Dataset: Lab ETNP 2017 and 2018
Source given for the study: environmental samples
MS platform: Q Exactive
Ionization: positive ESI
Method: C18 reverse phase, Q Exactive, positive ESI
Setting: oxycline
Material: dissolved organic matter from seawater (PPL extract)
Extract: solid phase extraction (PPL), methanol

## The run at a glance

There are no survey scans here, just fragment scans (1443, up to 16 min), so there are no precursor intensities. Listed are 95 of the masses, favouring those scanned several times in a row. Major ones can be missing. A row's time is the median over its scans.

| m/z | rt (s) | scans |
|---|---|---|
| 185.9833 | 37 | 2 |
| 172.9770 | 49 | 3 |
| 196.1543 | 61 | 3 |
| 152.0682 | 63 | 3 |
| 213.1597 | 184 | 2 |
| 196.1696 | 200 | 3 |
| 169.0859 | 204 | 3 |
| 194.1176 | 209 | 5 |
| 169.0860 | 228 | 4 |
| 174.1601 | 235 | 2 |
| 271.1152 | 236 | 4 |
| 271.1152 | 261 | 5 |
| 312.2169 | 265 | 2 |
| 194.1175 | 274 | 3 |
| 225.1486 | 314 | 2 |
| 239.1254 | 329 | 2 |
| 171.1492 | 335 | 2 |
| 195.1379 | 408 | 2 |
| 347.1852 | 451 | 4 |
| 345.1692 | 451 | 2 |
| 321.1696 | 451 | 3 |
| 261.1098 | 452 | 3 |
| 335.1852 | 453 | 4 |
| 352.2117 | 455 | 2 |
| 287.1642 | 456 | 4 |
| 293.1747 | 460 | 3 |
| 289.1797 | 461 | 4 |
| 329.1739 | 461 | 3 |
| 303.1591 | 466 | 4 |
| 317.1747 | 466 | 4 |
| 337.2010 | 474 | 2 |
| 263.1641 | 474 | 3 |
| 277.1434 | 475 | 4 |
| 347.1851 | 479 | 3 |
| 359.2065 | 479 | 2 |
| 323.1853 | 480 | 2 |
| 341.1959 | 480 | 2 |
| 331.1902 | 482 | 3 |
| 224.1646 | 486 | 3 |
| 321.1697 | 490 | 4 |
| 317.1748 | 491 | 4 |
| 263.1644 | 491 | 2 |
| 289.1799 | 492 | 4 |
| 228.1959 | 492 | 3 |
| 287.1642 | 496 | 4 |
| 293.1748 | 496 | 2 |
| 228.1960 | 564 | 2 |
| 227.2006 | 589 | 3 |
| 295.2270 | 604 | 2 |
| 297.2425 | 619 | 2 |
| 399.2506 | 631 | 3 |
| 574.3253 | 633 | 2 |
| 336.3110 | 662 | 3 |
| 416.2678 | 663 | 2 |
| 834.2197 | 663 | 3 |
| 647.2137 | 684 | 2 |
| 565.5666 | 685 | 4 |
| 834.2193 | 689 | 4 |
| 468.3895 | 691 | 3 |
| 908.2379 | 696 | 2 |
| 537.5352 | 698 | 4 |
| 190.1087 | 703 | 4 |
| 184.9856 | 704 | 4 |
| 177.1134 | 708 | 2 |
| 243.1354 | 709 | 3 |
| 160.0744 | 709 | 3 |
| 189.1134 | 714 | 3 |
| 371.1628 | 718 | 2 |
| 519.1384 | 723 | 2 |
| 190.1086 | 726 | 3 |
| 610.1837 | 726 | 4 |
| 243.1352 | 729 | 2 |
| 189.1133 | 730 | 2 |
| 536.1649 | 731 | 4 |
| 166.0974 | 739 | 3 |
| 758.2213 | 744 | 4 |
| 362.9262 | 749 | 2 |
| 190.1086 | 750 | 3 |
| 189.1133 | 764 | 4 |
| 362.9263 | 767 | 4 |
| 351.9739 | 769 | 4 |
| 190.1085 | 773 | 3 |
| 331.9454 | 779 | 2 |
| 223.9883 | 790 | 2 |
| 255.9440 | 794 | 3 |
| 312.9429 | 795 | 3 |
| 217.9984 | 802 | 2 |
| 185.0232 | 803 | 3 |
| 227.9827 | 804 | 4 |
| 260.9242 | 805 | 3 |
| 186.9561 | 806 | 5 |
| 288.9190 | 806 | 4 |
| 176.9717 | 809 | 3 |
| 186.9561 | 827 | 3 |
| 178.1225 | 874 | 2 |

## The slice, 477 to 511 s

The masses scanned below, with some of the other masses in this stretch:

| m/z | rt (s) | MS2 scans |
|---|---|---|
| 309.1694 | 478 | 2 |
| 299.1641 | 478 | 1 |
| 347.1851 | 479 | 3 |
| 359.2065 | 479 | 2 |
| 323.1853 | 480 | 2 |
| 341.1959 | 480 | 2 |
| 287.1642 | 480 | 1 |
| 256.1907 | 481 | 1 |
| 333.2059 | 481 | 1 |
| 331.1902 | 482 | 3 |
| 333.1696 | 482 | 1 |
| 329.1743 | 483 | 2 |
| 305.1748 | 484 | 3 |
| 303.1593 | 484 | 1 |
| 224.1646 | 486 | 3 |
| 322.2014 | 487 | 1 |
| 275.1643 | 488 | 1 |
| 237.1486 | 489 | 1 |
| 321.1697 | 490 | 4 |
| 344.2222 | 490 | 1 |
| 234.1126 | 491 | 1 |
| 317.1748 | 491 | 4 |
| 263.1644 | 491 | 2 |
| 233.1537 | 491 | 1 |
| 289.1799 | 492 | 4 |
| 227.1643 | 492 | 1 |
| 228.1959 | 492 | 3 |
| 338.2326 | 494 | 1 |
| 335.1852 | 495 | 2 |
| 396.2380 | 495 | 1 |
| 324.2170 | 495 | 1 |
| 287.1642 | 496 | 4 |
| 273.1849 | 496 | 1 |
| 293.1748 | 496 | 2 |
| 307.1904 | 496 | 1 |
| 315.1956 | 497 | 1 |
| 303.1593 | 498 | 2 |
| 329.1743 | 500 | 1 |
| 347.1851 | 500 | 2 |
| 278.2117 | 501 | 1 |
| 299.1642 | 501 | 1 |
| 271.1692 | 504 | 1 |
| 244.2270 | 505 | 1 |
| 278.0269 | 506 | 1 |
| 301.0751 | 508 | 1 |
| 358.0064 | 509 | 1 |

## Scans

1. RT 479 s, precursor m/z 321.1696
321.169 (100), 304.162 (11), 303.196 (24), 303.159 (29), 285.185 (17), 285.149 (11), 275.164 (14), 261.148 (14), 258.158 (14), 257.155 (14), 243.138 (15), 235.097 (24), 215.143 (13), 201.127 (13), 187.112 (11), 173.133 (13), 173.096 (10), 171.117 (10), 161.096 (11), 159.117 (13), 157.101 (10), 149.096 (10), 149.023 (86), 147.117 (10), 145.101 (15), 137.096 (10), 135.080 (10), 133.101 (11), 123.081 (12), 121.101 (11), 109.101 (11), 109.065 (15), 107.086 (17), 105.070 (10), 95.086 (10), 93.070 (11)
C18H25O5+; most likely C18H24O5 as [M+H]+. No structure assigned.
Peak assignments:
- 93.070: C7H9+
- 95.086: C7H11+
- 105.070: C8H9+
- 107.086: C8H11+
- 109.065: C7H9O+
- 109.101: C8H13+
- 121.101: C9H13+
- 123.081: C8H11O+
- 133.101: C10H13+
- 135.080: C9H11O+
- 137.096: C9H13O+
- 145.101: C11H13+
- 147.117: C11H15+
- 149.023: C8H5O3+
- 149.096: C10H13O+
- 157.101: C12H13+
- 159.117: C12H15+
- 161.096: C11H13O+
- 171.117: C13H15+
- 173.096: C12H13O+
- 173.133: C13H17+
- 187.112: C13H15O+
- 201.127: C14H17O+
- 215.143: C15H19O+
- 235.097: C13H15O4+
- 243.138: C16H19O2+
- 257.155: C17H21O2+
- 261.148: C16H21O3+
- 275.164: C17H23O3+
- 285.149: C18H21O3+
- 303.159: C18H23O4+
- 321.169: C18H25O5+ precursor

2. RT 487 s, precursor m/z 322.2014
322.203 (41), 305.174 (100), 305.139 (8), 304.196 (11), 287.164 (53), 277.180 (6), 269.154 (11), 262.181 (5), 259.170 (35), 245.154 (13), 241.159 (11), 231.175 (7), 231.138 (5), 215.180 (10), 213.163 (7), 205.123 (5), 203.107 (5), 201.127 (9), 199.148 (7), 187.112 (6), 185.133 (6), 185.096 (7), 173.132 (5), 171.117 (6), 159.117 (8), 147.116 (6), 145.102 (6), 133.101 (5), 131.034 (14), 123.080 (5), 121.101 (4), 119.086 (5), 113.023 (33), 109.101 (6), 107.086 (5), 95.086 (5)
C18H28NO4+; most likely C18H24O4 as [M+NH4]+. No structure assigned.
Candidates for C18H24O4 [M+NH4]+, with the chance of each:
- C=C1CCC(C2CC(=O)OC2=O)C(=O)CCC2C1CC2(C)C, p=0.12
- CC(C)=C1C(=O)OC2CCC3C(=C(C)C)C(=O)OC3CCC12, p=0.04
- other, p=0.84
Peak assignments:
- 95.086: C7H11+
- 107.086: C8H11+
- 109.101: C8H13+
- 113.023: C5H5O3+
- 119.086: C9H11+
- 121.101: C9H13+
- 123.080: C8H11O+
- 131.034: C5H7O4+
- 133.101: C10H13+
- 145.102: C11H13+
- 147.116: C11H15+
- 159.117: C12H15+
- 171.117: C13H15+
- 173.132: C13H17+
- 185.133: C14H17+
- 187.112: C13H15O+
- 199.148: C15H19+
- 201.127: C14H17O+
- 203.107: C13H15O2+
- 205.123: C13H17O2+
- 213.163: C16H21+
- 215.180: C16H23+
- 231.138: C15H19O2+
- 231.175: C16H23O+
- 241.159: C17H21O+
- 245.154: C16H21O2+
- 259.170: C17H23O2+
- 262.181: C16H24NO2+
- 269.154: C18H21O2+
- 277.180: C17H25O3+
- 287.164: C18H23O3+
- 305.174: C18H25O4+
- 322.203: C18H28NO4+ precursor

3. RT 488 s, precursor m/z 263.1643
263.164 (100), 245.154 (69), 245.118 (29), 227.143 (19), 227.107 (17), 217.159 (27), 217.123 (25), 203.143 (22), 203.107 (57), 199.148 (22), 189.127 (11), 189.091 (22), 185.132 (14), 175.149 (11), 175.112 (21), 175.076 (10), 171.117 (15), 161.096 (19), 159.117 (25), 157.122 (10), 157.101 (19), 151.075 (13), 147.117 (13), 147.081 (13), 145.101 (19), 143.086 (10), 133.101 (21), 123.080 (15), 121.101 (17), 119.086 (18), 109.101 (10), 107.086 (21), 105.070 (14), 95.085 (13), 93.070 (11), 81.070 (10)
Composition C16H23O3+; not identified further.
Peak assignments:
- 81.070: C6H9+
- 93.070: C7H9+
- 95.085: C7H11+
- 105.070: C8H9+
- 107.086: C8H11+
- 109.101: C8H13+
- 119.086: C9H11+
- 121.101: C9H13+
- 123.080: C8H11O+
- 133.101: C10H13+
- 143.086: C11H11+
- 145.101: C11H13+
- 147.081: C10H11O+
- 147.117: C11H15+
- 151.075: C9H11O2+
- 157.101: C12H13+
- 157.122: C9H17O2+
- 159.117: C12H15+
- 161.096: C11H13O+
- 171.117: C13H15+
- 175.076: C11H11O2+
- 175.112: C12H15O+
- 175.149: C13H19+
- 185.132: C14H17+
- 189.091: C12H13O2+
- 189.127: C13H17O+
- 199.148: C15H19+
- 203.107: C13H15O2+
- 203.143: C14H19O+
- 217.123: C14H17O2+
- 217.159: C15H21O+
- 227.143: C16H19O+
- 245.154: C16H21O2+
- 263.164: C16H23O3+ precursor

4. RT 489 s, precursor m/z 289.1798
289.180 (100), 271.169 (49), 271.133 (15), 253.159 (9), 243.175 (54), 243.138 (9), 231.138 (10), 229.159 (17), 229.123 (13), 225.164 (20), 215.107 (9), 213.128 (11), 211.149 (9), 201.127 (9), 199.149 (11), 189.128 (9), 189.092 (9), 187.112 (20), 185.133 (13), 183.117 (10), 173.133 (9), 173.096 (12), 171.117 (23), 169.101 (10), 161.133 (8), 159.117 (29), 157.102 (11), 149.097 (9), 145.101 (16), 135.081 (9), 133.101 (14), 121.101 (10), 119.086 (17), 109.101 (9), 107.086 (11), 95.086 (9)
Composition C18H25O3+; not identified further.
Peak assignments:
- 95.086: C7H11+
- 107.086: C8H11+
- 109.101: C8H13+
- 119.086: C9H11+
- 121.101: C9H13+
- 133.101: C10H13+
- 135.081: C9H11O+
- 145.101: C11H13+
- 149.097: C10H13O+
- 157.102: C12H13+
- 159.117: C12H15+
- 161.133: C12H17+
- 169.101: C13H13+
- 171.117: C13H15+
- 173.096: C12H13O+
- 173.133: C13H17+
- 183.117: C14H15+
- 185.133: C14H17+
- 187.112: C13H15O+
- 189.092: C12H13O2+
- 189.128: C13H17O+
- 199.149: C15H19+
- 201.127: C14H17O+
- 211.149: C16H19+
- 213.128: C15H17O+
- 215.107: C14H15O2+
- 225.164: C17H21+
- 229.123: C15H17O2+
- 229.159: C16H21O+
- 231.138: C15H19O2+
- 243.138: C16H19O2+
- 243.175: C17H23O+
- 253.159: C18H21O+
- 271.169: C18H23O2+
- 289.180: C18H25O3+ precursor

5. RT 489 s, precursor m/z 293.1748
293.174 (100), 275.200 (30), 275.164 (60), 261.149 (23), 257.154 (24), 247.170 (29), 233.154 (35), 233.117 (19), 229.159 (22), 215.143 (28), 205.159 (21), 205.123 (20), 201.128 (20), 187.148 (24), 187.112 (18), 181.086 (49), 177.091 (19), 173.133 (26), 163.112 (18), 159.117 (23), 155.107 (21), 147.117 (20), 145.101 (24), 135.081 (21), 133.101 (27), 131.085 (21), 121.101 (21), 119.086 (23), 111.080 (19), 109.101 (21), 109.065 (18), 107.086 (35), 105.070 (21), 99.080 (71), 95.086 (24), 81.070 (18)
Composition C17H25O4+; not identified further.
Peak assignments:
- 81.070: C6H9+
- 95.086: C7H11+
- 99.080: C6H11O+
- 105.070: C8H9+
- 107.086: C8H11+
- 109.065: C7H9O+
- 109.101: C8H13+
- 111.080: C7H11O+
- 119.086: C9H11+
- 121.101: C9H13+
- 131.085: C10H11+
- 133.101: C10H13+
- 135.081: C9H11O+
- 145.101: C11H13+
- 147.117: C11H15+
- 155.107: C9H15O2+
- 159.117: C12H15+
- 163.112: C11H15O+
- 173.133: C13H17+
- 177.091: C11H13O2+
- 181.086: C10H13O3+
- 187.112: C13H15O+
- 187.148: C14H19+
- 201.128: C14H17O+
- 205.123: C13H17O2+
- 205.159: C14H21O+
- 215.143: C15H19O+
- 229.159: C16H21O+
- 233.117: C14H17O3+
- 233.154: C15H21O2+
- 247.170: C16H23O2+
- 257.154: C17H21O2+
- 261.149: C16H21O3+
- 275.164: C17H23O3+
- 293.174: C17H25O4+ precursor

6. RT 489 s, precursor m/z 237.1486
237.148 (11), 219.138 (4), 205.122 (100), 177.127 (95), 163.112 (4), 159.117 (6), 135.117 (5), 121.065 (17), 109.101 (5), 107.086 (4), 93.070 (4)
Composition C14H21O3+; not identified further.
Peak assignments:
- 107.086: C8H11+
- 109.101: C8H13+
- 121.065: C8H9O+
- 135.117: C10H15+
- 159.117: C12H15+
- 163.112: C11H15O+
- 177.127: C12H17O+
- 205.122: C13H17O2+
- 237.148: C14H21O3+ precursor

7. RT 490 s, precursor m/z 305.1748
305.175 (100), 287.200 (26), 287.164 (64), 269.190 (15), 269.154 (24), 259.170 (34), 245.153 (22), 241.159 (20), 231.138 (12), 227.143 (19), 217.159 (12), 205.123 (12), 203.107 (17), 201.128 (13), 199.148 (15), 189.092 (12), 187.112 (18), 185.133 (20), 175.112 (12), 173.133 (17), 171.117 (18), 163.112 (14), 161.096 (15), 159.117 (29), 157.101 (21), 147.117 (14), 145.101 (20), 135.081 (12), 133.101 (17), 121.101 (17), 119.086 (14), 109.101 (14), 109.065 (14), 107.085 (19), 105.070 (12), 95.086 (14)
Composition C18H25O4+; not identified further.
Peak assignments:
- 95.086: C7H11+
- 105.070: C8H9+
- 107.085: C8H11+
- 109.065: C7H9O+
- 109.101: C8H13+
- 119.086: C9H11+
- 121.101: C9H13+
- 133.101: C10H13+
- 135.081: C9H11O+
- 145.101: C11H13+
- 147.117: C11H15+
- 157.101: C12H13+
- 159.117: C12H15+
- 161.096: C11H13O+
- 163.112: C11H15O+
- 171.117: C13H15+
- 173.133: C13H17+
- 175.112: C12H15O+
- 185.133: C14H17+
- 187.112: C13H15O+
- 189.092: C12H13O2+
- 199.148: C15H19+
- 201.128: C14H17O+
- 203.107: C13H15O2+
- 205.123: C13H17O2+
- 217.159: C15H21O+
- 227.143: C16H19O+
- 231.138: C15H19O2+
- 241.159: C17H21O+
- 245.153: C16H21O2+
- 259.170: C17H23O2+
- 269.154: C18H21O2+
- 287.164: C18H23O3+
- 305.175: C18H25O4+ precursor

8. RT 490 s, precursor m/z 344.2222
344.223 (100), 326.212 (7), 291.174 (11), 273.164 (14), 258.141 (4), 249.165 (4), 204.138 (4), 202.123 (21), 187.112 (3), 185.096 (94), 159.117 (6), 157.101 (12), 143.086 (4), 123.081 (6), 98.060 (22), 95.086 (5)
Composition C21H30NO3+; not identified further.
Peak assignments:
- 95.086: C7H11+
- 98.060: C5H8NO+
- 123.081: C8H11O+
- 143.086: C11H11+
- 157.101: C12H13+
- 159.117: C12H15+
- 185.096: C13H13O+
- 202.123: C13H16NO+
- 204.138: C13H18NO+
- 249.165: C19H21+
- 273.164: C21H21+
- 291.174: C21H23O+
- 326.212: C21H28NO2+
- 344.223: C21H30NO3+ precursor

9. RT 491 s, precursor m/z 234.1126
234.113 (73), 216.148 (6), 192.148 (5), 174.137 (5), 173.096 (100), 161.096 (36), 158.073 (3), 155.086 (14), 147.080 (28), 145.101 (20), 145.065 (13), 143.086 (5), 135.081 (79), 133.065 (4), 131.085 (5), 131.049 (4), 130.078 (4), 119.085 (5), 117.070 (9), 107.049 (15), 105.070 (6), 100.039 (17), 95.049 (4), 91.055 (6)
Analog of Metaxalone (Cc1cc(C)cc(OCC2CNC(=O)O2)c1); mass difference +12.0000, +C. 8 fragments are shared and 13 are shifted. Formula C13H15NO3, [M+H]+. Treat the relationship as a lead only.
Peak assignments:
- 91.055: C7H7+
- 95.049: C6H7O+
- 100.039: C4H6NO2+
- 105.070: C8H9+
- 107.049: C7H7O+
- 117.070: C9H9+
- 119.085: C9H11+
- 131.049: C9H7O+
- 131.085: C10H11+
- 135.081: C9H11O+
- 143.086: C11H11+
- 145.065: C10H9O+
- 145.101: C11H13+
- 147.080: C10H11O+
- 155.086: C12H11+
- 161.096: C11H13O+
- 173.096: C12H13O+
- 234.113: C13H16NO3+ precursor

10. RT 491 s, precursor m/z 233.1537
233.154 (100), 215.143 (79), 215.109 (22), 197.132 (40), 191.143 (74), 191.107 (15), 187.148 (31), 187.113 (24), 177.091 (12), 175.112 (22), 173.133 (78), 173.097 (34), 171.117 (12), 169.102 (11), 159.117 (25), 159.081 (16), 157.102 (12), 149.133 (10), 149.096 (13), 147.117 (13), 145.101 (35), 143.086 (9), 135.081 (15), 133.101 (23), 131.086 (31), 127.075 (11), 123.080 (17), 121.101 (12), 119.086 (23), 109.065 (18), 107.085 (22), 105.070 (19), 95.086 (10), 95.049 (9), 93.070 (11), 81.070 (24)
Composition C15H21O2+; not identified further.
Peak assignments:
- 81.070: C6H9+
- 93.070: C7H9+
- 95.049: C6H7O+
- 95.086: C7H11+
- 105.070: C8H9+
- 107.085: C8H11+
- 109.065: C7H9O+
- 119.086: C9H11+
- 121.101: C9H13+
- 123.080: C8H11O+
- 127.075: C7H11O2+
- 131.086: C10H11+
- 133.101: C10H13+
- 135.081: C9H11O+
- 143.086: C11H11+
- 145.101: C11H13+
- 147.117: C11H15+
- 149.096: C10H13O+
- 149.133: C11H17+
- 157.102: C12H13+
- 159.081: C11H11O+
- 159.117: C12H15+
- 169.102: C13H13+
- 171.117: C13H15+
- 173.097: C12H13O+
- 173.133: C13H17+
- 175.112: C12H15O+
- 177.091: C11H13O2+
- 187.113: C13H15O+
- 187.148: C14H19+
- 191.107: C12H15O2+
- 191.143: C13H19O+
- 197.132: C15H17+
- 215.143: C15H19O+
- 233.154: C15H21O2+ precursor

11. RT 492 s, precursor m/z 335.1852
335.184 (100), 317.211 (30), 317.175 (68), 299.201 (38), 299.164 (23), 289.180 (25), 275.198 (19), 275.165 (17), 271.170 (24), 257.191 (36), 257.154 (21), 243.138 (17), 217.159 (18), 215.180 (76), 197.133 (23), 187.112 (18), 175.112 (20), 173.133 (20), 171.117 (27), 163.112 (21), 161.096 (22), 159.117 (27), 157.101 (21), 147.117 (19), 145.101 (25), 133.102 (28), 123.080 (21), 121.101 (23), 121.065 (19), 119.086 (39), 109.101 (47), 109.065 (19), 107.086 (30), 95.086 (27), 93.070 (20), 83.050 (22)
Composition C19H27O5+; not identified further.
Peak assignments:
- 83.050: C5H7O+
- 93.070: C7H9+
- 95.086: C7H11+
- 107.086: C8H11+
- 109.065: C7H9O+
- 109.101: C8H13+
- 119.086: C9H11+
- 121.065: C8H9O+
- 121.101: C9H13+
- 123.080: C8H11O+
- 133.102: C10H13+
- 145.101: C11H13+
- 147.117: C11H15+
- 157.101: C12H13+
- 159.117: C12H15+
- 161.096: C11H13O+
- 163.112: C11H15O+
- 171.117: C13H15+
- 173.133: C13H17+
- 175.112: C12H15O+
- 187.112: C13H15O+
- 197.133: C15H17+
- 215.180: C16H23+
- 217.159: C15H21O+
- 243.138: C16H19O2+
- 257.154: C17H21O2+
- 257.191: C18H25O+
- 271.170: C18H23O2+
- 275.165: C17H23O3+
- 289.180: C18H25O3+
- 299.164: C19H23O3+
- 317.175: C19H25O4+
- 335.184: C19H27O5+ precursor

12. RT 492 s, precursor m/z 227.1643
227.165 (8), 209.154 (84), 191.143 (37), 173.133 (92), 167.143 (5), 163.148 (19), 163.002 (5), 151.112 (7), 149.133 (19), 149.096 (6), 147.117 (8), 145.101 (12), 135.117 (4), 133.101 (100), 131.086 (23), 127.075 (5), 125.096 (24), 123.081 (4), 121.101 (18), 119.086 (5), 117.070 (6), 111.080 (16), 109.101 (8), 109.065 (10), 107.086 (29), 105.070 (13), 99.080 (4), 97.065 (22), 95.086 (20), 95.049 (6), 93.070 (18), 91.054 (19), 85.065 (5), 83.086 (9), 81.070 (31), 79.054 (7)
Composition C13H23O3+; not identified further.
Peak assignments:
- 79.054: C6H7+
- 81.070: C6H9+
- 83.086: C6H11+
- 85.065: C5H9O+
- 91.054: C7H7+
- 93.070: C7H9+
- 95.049: C6H7O+
- 95.086: C7H11+
- 97.065: C6H9O+
- 105.070: C8H9+
- 107.086: C8H11+
- 109.065: C7H9O+
- 109.101: C8H13+
- 111.080: C7H11O+
- 117.070: C9H9+
- 119.086: C9H11+
- 121.101: C9H13+
- 123.081: C8H11O+
- 125.096: C8H13O+
- 127.075: C7H11O2+
- 131.086: C10H11+
- 133.101: C10H13+
- 145.101: C11H13+
- 147.117: C11H15+
- 149.096: C10H13O+
- 149.133: C11H17+
- 151.112: C10H15O+
- 163.148: C12H19+
- 167.143: C11H19O+
- 173.133: C13H17+
- 191.143: C13H19O+
- 209.154: C13H21O2+
- 227.165: C13H23O3+ precursor

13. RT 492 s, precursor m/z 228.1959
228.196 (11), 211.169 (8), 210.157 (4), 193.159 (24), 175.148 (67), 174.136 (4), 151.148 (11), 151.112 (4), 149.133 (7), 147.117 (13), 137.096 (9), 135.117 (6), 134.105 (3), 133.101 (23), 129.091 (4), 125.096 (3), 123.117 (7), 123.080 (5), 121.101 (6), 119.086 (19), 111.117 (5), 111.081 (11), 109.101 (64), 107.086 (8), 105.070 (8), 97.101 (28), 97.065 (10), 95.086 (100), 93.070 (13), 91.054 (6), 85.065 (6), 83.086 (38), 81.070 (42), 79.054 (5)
Composition C13H26NO2+; not identified further.
Peak assignments:
- 79.054: C6H7+
- 81.070: C6H9+
- 83.086: C6H11+
- 85.065: C5H9O+
- 91.054: C7H7+
- 93.070: C7H9+
- 95.086: C7H11+
- 97.065: C6H9O+
- 97.101: C7H13+
- 105.070: C8H9+
- 107.086: C8H11+
- 109.101: C8H13+
- 111.081: C7H11O+
- 111.117: C8H15+
- 119.086: C9H11+
- 121.101: C9H13+
- 123.080: C8H11O+
- 123.117: C9H15+
- 133.101: C10H13+
- 135.117: C10H15+
- 147.117: C11H15+
- 149.133: C11H17+
- 151.148: C11H19+
- 175.148: C13H19+
- 193.159: C13H21O+
- 211.169: C13H23O2+
- 228.196: C13H26NO2+ precursor

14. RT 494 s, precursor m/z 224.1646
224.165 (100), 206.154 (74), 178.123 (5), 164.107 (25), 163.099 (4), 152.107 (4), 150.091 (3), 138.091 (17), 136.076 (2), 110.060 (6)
C13H22NO2+; most likely C13H21NO2 as [M+H]+. No structure assigned.
Peak assignments:
- 110.060: C6H8NO+
- 138.091: C8H12NO+
- 150.091: C9H12NO+
- 152.107: C9H14NO+
- 164.107: C10H14NO+
- 178.123: C11H16NO+
- 206.154: C13H20NO+
- 224.165: C13H22NO2+ precursor

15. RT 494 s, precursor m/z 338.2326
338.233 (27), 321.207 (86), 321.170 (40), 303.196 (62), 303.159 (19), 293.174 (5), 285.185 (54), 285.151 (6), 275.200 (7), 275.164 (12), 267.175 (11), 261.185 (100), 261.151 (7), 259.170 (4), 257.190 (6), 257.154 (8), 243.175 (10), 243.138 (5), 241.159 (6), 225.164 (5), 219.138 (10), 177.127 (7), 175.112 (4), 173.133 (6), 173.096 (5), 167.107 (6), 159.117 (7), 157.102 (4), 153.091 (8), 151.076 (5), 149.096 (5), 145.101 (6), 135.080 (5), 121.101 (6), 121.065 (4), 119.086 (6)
C19H32NO4+; most likely C19H28O4 as [M+NH4]+. No structure assigned.
Peak assignments:
- 119.086: C9H11+
- 121.065: C8H9O+
- 121.101: C9H13+
- 135.080: C9H11O+
- 145.101: C11H13+
- 149.096: C10H13O+
- 151.076: C9H11O2+
- 153.091: C9H13O2+
- 157.102: C12H13+
- 159.117: C12H15+
- 167.107: C10H15O2+
- 173.096: C12H13O+
- 173.133: C13H17+
- 175.112: C12H15O+
- 177.127: C12H17O+
- 219.138: C14H19O2+
- 225.164: C17H21+
- 241.159: C17H21O+
- 243.138: C16H19O2+
- 243.175: C17H23O+
- 257.154: C17H21O2+
- 257.190: C18H25O+
- 259.170: C17H23O2+
- 261.185: C17H25O2+
- 267.175: C19H23O+
- 275.164: C17H23O3+
- 275.200: C18H27O2+
- 285.185: C19H25O2+
- 293.174: C17H25O4+
- 303.196: C19H27O3+
- 321.207: C19H29O4+
- 338.233: C19H32NO4+ precursor

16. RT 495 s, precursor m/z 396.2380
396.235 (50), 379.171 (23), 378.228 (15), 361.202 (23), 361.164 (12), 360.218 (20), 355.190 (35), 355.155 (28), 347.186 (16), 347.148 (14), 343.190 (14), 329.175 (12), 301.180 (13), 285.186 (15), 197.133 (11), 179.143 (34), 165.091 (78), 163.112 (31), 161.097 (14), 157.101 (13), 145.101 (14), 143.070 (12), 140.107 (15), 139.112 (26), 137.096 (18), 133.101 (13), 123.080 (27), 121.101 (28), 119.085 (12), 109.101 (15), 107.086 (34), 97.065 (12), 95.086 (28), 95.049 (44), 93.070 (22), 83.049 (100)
Composition C21H34NO6+; not identified further.
Peak assignments:
- 83.049: C5H7O+
- 93.070: C7H9+
- 95.049: C6H7O+
- 95.086: C7H11+
- 97.065: C6H9O+
- 107.086: C8H11+
- 109.101: C8H13+
- 119.085: C9H11+
- 121.101: C9H13+
- 123.080: C8H11O+
- 133.101: C10H13+
- 137.096: C9H13O+
- 139.112: C9H15O+
- 140.107: C8H14NO+
- 143.070: C7H11O3+
- 145.101: C11H13+
- 157.101: C12H13+
- 161.097: C11H13O+
- 163.112: C11H15O+
- 165.091: C10H13O2+
- 179.143: C12H19O+
- 197.133: C15H17+
- 301.180: C19H25O3+
- 329.175: C20H25O4+
- 343.190: C21H27O4+
- 347.186: C20H27O5+
- 360.218: C21H30NO4+
- 361.202: C21H29O5+
- 378.228: C21H32NO5+
- 396.235: C21H34NO6+ precursor

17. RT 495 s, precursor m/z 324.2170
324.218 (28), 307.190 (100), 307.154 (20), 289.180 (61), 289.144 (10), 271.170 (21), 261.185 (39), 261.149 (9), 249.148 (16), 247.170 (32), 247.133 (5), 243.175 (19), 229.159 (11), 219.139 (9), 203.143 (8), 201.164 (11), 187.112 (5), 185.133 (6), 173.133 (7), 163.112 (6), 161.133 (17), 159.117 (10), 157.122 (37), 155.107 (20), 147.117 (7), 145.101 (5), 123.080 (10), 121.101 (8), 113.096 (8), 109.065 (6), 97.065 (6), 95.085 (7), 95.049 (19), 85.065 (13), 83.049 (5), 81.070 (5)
Composition C18H30NO4+; not identified further.
Peak assignments:
- 81.070: C6H9+
- 83.049: C5H7O+
- 85.065: C5H9O+
- 95.049: C6H7O+
- 95.085: C7H11+
- 97.065: C6H9O+
- 109.065: C7H9O+
- 113.096: C7H13O+
- 121.101: C9H13+
- 123.080: C8H11O+
- 145.101: C11H13+
- 147.117: C11H15+
- 155.107: C9H15O2+
- 157.122: C9H17O2+
- 159.117: C12H15+
- 161.133: C12H17+
- 163.112: C11H15O+
- 173.133: C13H17+
- 201.164: C15H21+
- 203.143: C14H19O+
- 219.139: C14H19O2+
- 229.159: C16H21O+
- 243.175: C17H23O+
- 247.133: C15H19O3+
- 247.170: C16H23O2+
- 249.148: C15H21O3+
- 261.149: C16H21O3+
- 261.185: C17H25O2+
- 271.170: C18H23O2+
- 289.180: C18H25O3+
- 307.190: C18H27O4+
- 324.218: C18H30NO4+ precursor

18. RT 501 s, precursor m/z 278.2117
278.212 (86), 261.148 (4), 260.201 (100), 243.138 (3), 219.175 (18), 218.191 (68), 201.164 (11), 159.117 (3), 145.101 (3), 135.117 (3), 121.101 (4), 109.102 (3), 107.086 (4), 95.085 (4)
Composition C17H28NO2+; not identified further.
Peak assignments:
- 95.085: C7H11+
- 201.164: C15H21+
- 218.191: C15H24N+
- 219.175: C15H23O+
- 260.201: C17H26NO+
- 278.212: C17H28NO2+ precursor

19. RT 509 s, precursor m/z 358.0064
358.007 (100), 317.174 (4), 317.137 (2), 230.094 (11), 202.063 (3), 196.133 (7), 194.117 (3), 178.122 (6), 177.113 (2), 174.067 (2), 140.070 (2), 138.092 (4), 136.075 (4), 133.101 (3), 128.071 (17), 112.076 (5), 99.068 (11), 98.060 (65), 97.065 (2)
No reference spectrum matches. Candidate ion formulas, none certain: C15H14Cl2NO3S+, score 0.12. Small ions: 138.092 C8H12NO+, 136.075 C8H10NO+, 128.071 C6H10NO2+, 112.076 C6H10NO+, 98.060 C5H8NO+.

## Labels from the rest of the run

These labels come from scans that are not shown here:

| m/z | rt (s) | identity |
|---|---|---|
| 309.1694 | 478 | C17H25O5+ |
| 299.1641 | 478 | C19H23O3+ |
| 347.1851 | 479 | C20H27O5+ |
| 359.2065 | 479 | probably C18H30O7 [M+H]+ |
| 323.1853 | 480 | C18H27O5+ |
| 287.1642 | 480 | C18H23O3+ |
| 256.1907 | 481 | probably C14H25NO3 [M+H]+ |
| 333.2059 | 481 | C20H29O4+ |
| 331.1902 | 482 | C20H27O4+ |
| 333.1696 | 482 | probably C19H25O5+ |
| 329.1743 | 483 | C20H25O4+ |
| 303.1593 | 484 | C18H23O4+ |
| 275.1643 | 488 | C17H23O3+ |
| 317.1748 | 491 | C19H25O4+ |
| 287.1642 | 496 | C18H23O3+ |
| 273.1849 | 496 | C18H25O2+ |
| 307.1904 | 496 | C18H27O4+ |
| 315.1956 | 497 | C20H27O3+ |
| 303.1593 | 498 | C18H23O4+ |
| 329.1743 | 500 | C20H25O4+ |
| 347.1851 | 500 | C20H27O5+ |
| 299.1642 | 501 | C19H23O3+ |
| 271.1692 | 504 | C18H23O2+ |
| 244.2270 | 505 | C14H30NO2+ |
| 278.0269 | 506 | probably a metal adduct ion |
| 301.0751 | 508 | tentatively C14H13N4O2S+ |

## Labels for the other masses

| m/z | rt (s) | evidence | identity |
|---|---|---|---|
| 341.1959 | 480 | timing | probably [M+H-H2O]+ of the molecule that gives 359.2065 (C18H30O7) |
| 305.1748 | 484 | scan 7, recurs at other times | C18H25O4+ (perhaps background, or a peak's tail) |
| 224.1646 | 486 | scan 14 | probably C13H21NO2 [M+H]+ |
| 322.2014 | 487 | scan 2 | probably C18H24O4 [M+NH4]+ |
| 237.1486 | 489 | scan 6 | C14H21O3+ |
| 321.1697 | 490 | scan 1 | probably C18H24O5 [M+H]+ |
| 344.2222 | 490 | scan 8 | C21H30NO3+ |
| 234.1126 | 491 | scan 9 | probably C13H15NO3 [M+H]+ |
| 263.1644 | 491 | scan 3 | C16H23O3+ |
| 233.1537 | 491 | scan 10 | C15H21O2+ |
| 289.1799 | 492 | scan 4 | C18H25O3+ |
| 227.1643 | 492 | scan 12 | C13H23O3+ |
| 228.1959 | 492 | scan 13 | C13H26NO2+ |
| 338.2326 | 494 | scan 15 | probably C19H28O4 [M+NH4]+ |
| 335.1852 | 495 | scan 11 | C19H27O5+ |
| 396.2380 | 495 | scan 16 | C21H34NO6+ |
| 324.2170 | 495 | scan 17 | C18H30NO4+ |
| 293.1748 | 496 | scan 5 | C17H25O4+ |
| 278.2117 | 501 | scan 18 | C17H28NO2+ |
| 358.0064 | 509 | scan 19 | unknown |

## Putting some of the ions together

- At 479 s, 2 masses probably come from one molecule, C18H30O7: 359.2065 [M+H]+ and 341.1959 [M+H-H2O]+.